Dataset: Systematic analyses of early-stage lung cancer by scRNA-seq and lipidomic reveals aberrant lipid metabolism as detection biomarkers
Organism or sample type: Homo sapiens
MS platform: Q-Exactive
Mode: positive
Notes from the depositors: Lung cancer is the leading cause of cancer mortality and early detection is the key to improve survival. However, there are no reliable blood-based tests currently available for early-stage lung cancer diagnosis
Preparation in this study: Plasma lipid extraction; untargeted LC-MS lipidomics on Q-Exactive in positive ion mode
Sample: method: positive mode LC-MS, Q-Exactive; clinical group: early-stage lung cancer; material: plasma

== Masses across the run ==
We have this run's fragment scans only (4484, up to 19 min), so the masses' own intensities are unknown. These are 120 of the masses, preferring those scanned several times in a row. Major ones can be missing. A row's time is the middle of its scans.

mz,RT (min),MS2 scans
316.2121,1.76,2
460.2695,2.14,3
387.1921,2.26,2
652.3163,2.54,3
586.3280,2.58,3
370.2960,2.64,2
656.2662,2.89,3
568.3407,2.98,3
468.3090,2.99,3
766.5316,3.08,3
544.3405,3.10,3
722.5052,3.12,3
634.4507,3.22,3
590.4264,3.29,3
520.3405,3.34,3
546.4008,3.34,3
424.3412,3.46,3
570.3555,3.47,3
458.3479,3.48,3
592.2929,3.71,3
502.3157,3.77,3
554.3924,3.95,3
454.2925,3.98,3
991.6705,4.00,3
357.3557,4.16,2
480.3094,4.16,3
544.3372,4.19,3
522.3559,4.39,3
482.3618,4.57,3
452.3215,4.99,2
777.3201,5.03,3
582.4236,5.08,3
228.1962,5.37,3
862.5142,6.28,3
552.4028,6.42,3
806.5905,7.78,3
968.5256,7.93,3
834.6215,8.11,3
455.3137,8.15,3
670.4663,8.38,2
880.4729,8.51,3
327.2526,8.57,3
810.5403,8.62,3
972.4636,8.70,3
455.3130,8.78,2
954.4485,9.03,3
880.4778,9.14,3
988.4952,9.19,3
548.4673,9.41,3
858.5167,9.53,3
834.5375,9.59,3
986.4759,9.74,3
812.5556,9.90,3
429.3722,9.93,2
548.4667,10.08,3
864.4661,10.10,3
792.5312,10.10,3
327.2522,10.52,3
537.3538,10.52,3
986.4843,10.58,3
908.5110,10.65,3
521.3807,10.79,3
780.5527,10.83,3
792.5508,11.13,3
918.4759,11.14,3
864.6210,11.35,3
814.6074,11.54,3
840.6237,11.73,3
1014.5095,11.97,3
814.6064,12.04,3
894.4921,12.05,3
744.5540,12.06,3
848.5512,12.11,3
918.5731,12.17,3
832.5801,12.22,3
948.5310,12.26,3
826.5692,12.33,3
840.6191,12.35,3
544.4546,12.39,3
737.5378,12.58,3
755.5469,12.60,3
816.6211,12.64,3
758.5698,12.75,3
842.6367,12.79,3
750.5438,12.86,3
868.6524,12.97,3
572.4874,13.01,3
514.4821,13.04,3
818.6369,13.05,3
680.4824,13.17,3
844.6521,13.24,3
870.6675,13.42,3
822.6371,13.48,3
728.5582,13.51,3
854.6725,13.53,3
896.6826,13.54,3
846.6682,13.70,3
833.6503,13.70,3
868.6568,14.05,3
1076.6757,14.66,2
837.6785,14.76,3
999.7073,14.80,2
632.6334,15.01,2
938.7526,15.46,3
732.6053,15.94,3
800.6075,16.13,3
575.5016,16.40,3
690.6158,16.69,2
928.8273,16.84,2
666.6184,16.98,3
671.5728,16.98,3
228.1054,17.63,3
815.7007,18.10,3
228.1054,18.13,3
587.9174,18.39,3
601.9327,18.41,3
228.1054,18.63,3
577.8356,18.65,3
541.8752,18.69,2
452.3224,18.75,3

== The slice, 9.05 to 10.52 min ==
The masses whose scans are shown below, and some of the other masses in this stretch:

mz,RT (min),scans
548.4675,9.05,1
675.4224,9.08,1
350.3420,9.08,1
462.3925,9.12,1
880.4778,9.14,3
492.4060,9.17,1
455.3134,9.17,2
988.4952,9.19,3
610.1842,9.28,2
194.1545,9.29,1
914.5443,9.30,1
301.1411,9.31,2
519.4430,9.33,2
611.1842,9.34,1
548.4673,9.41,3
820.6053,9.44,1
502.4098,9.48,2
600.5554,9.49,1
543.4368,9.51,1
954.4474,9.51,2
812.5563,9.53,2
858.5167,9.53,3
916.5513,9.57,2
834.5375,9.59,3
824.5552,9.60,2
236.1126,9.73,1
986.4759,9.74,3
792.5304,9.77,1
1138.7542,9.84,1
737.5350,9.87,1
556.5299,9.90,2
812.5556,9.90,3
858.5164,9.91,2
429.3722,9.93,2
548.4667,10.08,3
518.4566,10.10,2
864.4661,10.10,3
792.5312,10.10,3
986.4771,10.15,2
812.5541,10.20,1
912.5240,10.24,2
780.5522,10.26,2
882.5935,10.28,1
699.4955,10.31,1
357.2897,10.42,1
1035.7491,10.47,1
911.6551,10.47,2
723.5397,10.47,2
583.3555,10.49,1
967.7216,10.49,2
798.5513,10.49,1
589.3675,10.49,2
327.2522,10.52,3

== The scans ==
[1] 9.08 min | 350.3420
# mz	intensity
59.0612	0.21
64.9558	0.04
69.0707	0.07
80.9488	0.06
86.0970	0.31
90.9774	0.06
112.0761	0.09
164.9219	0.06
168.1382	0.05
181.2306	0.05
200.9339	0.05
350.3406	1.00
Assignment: Ion C23H44NO+, likely [M+H]+ of C23H43NO; structure open. A better scan would help confirm this. (p = 0.83).
Peaks:
  69.0707: C5H9+
  86.0970: C5H12N+
  112.0761: C6H10NO+
  168.1382: C10H18NO+
  350.3406: precursor

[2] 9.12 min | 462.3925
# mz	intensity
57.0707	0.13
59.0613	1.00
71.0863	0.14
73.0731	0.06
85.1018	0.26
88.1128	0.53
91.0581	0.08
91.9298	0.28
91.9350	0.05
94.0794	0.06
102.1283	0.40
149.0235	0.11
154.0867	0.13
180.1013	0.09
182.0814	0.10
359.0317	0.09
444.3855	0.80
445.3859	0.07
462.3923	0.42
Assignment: Tentative composition C29H52NO3+. A better scan would help confirm this. (p = 0.88).
Peaks:
  57.0707: C4H9+
  71.0863: C5H11+
  85.1018: C6H13+
  88.1128: C5H14N+
  102.1283: C6H16N+
  149.0235: C8H5O3+
  154.0867: C8H12NO2+
  180.1013: C10H14NO2+
  182.0814: C9H12NO3+
  444.3855: C29H50NO2+ (H2O lost)
  462.3923: precursor

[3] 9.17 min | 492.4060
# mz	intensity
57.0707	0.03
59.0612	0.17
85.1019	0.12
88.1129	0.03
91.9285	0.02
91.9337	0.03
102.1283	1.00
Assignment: Tentative composition C30H54NO4+. (p = 0.81).
Peaks:
  85.1019: C6H13+

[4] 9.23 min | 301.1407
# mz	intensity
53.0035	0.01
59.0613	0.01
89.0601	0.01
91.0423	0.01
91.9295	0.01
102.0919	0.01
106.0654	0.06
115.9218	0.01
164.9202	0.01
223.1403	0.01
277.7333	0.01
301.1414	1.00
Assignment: Low-mass fragments fit 106.0654 C7H8N+, 89.0601 C4H9O2+, 59.0613 C2H7N2+. Tentative formulas, best first: C14H17N6O2+ 0.10.

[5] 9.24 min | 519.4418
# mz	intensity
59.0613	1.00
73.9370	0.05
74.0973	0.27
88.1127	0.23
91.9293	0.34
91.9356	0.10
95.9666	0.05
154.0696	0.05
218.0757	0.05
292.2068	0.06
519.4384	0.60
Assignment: Ion formula C31H60NaO4+; adduct and structure open. Another ion of the same compound would help confirm this. Some main peaks are unassigned, so the spectrum may be mixed.

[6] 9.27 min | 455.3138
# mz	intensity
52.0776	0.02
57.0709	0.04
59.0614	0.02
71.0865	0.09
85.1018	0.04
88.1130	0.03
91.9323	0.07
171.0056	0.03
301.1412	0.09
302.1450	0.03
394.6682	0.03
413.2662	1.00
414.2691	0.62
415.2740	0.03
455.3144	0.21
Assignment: Tentative composition C27H44NaO4+. (p = 0.58).
Ranked candidates for C27H44O4 [M+Na]+:
  1-O-hexadecyl 2-O-propan-2-yl benzene-1,2-dicarboxylate, CCCCCCCCCCCCCCCCOC(=O)c1ccccc1C(=O)OC(C)C 29%
  other 71%
Peaks:
  71.0865: C5H11+
  301.1412: C16H22NaO4+
  413.2662: C24H38NaO4+ (C3H6 lost)
  455.3144: precursor

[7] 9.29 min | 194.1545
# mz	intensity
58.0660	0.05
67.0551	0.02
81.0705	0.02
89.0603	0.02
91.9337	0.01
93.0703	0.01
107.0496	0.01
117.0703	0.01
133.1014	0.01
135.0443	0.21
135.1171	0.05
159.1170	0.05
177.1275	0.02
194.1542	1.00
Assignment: Ion C12H20NO+, likely [M+H]+ of C12H19NO; structure open.

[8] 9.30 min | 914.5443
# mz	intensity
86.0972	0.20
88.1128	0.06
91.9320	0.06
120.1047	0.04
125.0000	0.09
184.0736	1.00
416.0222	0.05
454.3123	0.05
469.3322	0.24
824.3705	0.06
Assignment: Low-mass fragments fit 88.1128 C5H14N+, 86.0972 C5H12N+.

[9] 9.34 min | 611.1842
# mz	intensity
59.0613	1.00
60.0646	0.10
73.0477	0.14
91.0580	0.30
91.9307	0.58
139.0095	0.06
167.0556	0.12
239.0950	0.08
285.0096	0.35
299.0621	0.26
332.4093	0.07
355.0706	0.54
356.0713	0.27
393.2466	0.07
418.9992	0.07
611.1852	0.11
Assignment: Reads as siloxane background ion. (p = 0.95)

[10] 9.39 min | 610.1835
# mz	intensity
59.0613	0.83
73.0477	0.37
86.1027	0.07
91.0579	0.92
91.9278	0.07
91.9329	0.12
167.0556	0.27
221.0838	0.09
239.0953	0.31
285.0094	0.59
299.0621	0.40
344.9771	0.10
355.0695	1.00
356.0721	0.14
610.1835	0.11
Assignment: Reads as siloxane background ion. (p = 0.95)

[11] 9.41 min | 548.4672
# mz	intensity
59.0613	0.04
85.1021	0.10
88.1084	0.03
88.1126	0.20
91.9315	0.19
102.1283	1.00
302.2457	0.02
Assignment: Low-mass fragments fit 102.1283 C6H16N+, 88.1126 C5H14N+, 85.1021 C6H13+. Tentative formulas, best first: C34H62NO4+ 0.43.

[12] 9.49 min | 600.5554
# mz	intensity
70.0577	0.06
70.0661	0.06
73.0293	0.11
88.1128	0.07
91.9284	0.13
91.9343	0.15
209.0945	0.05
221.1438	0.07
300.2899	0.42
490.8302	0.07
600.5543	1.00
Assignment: Tentative composition C36H74NO5+. A better scan would help confirm this. (p = 0.80).
Peaks:
  70.0661: C4H8N+
  73.0293: C3H5O2+
  88.1128: C5H14N+
  300.2899: C18H38NO2+
  600.5543: precursor

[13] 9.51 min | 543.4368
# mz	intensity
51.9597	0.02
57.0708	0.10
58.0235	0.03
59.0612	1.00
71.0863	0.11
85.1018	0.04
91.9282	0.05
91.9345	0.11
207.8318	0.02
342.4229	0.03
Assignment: Tentative composition C30H59N2O6+. Another ion of the same compound would help confirm this. (p = 0.63).
Peaks:
  57.0708: C4H9+
  59.0612: C2H7N2+
  71.0863: C5H11+
  85.1018: C6H13+

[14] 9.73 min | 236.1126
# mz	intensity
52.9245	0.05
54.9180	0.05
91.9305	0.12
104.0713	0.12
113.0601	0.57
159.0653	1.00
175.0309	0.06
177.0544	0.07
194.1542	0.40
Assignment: [M+NH4]+ of C9H14O6; probably triacetin, CC(=O)OCC(COC(C)=O)OC(C)=O or a near isomer. (p = 0.80).
Ranked candidates for C9H14O6 [M+NH4]+:
  triacetin, CC(=O)OCC(COC(C)=O)OC(C)=O 40%
  1,1-diacetyloxypropan-2-yl acetate, CC(=O)OC(C)C(OC(C)=O)OC(C)=O 4%
  other 56%
Peaks:
  113.0601: C6H9O2+
  159.0653: C7H11O4+ (C2H7NO2 lost)

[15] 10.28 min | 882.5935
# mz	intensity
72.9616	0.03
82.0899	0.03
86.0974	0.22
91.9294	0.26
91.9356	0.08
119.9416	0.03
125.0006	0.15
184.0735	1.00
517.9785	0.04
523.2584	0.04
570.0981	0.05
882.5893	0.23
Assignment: Ion C52H85NO8P+, likely [M+H]+ of C52H84NO8P; structure open. A better scan would help confirm this. (p = 0.71).
Peaks:
  86.0974: C5H12N+
  125.0006: C2H6O4P+
  184.0735: C5H15NO4P+

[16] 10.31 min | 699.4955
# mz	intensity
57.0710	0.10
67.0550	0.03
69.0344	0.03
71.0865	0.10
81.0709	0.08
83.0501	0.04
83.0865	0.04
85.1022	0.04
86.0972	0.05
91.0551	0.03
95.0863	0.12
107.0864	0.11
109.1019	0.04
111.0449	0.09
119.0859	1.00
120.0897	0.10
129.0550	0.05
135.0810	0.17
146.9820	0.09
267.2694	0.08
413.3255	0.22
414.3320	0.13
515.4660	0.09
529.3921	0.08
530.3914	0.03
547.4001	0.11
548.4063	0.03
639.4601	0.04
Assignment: Tentative composition C42H68NO7+. What was isolated is the M+1 isotope of that ion. (p = 0.51)

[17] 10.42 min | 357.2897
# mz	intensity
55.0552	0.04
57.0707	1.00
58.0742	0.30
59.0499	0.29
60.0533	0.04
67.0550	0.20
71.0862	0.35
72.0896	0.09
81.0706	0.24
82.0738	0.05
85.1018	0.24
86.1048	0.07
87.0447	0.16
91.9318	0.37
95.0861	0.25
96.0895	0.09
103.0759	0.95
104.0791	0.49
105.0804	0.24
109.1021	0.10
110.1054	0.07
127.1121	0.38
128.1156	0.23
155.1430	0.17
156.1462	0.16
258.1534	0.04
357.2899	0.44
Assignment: Low-mass fragments fit 109.1021 C8H13+, 95.0861 C7H11+, 87.0447 C4H7O2+, 85.1018 C6H13+, 81.0706 C6H9+, 71.0862 C5H11+, 67.0550 C5H7+, 59.0499 C3H7O+, 57.0707 C4H9+.

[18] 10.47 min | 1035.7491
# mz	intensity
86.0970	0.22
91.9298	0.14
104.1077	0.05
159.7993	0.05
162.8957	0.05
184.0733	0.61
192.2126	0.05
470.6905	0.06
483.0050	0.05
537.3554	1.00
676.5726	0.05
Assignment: Low-mass fragments fit 104.1077 C5H14NO+, 86.0970 C5H12N+.

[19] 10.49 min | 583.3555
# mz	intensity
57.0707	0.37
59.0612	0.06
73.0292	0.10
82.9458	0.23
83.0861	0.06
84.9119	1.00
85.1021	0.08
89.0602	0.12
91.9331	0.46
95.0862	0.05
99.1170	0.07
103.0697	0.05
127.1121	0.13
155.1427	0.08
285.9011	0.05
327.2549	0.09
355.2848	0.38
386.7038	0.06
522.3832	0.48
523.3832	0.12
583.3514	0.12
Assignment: Low-mass fragments fit 99.1170 C7H15+, 95.0862 C7H11+, 89.0602 C4H9O2+, 85.1021 C6H13+, 83.0861 C6H11+, 73.0292 C3H5O2+, 59.0612 C2H7N2+, 57.0707 C4H9+.

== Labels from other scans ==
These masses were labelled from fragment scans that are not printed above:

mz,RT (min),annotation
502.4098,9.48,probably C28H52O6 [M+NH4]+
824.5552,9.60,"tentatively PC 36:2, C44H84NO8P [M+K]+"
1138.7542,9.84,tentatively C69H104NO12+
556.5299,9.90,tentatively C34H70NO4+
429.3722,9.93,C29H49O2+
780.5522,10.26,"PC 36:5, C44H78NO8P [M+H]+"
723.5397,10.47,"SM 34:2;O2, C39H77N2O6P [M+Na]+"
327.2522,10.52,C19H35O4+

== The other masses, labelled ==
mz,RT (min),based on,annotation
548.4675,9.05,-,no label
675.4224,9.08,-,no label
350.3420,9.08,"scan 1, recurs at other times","probably C23H43NO [M+H]+ (perhaps background, or a peak's tail)"
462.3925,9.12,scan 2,tentatively C29H52NO3+
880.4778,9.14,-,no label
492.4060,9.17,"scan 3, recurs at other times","tentatively C30H54NO4+ (perhaps background, or a peak's tail)"
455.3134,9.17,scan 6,tentatively C27H44NaO4+
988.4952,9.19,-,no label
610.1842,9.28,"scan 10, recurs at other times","probably a siloxane background ion (perhaps background, or a peak's tail)"
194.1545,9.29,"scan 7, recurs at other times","probably C12H19NO [M+H]+ (perhaps background, or a peak's tail)"
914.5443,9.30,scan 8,no label
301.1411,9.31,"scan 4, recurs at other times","no label (perhaps background, or a peak's tail)"
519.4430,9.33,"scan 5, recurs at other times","probably C31H60NaO4+ (the spectrum may be mixed) (perhaps background, or a peak's tail)"
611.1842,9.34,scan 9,probably a siloxane background ion
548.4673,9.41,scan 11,no label
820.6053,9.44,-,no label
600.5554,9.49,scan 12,tentatively C36H74NO5+
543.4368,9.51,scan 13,tentatively C30H59N2O6+
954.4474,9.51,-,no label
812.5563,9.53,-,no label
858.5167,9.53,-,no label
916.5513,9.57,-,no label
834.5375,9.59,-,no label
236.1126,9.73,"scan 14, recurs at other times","likely triacetin or an isomer, C9H14O6 [M+NH4]+ (perhaps background, or a peak's tail)"
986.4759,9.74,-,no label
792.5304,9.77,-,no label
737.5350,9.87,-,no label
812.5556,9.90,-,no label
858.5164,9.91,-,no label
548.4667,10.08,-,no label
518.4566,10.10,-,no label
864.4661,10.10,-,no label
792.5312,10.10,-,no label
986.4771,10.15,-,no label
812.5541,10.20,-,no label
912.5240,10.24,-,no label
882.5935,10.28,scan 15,probably C52H84NO8P [M+H]+
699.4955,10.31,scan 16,perhaps an isotope peak of C42H68NO7+
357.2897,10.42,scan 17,no label
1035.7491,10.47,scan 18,no label
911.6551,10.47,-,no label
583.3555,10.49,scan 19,no label
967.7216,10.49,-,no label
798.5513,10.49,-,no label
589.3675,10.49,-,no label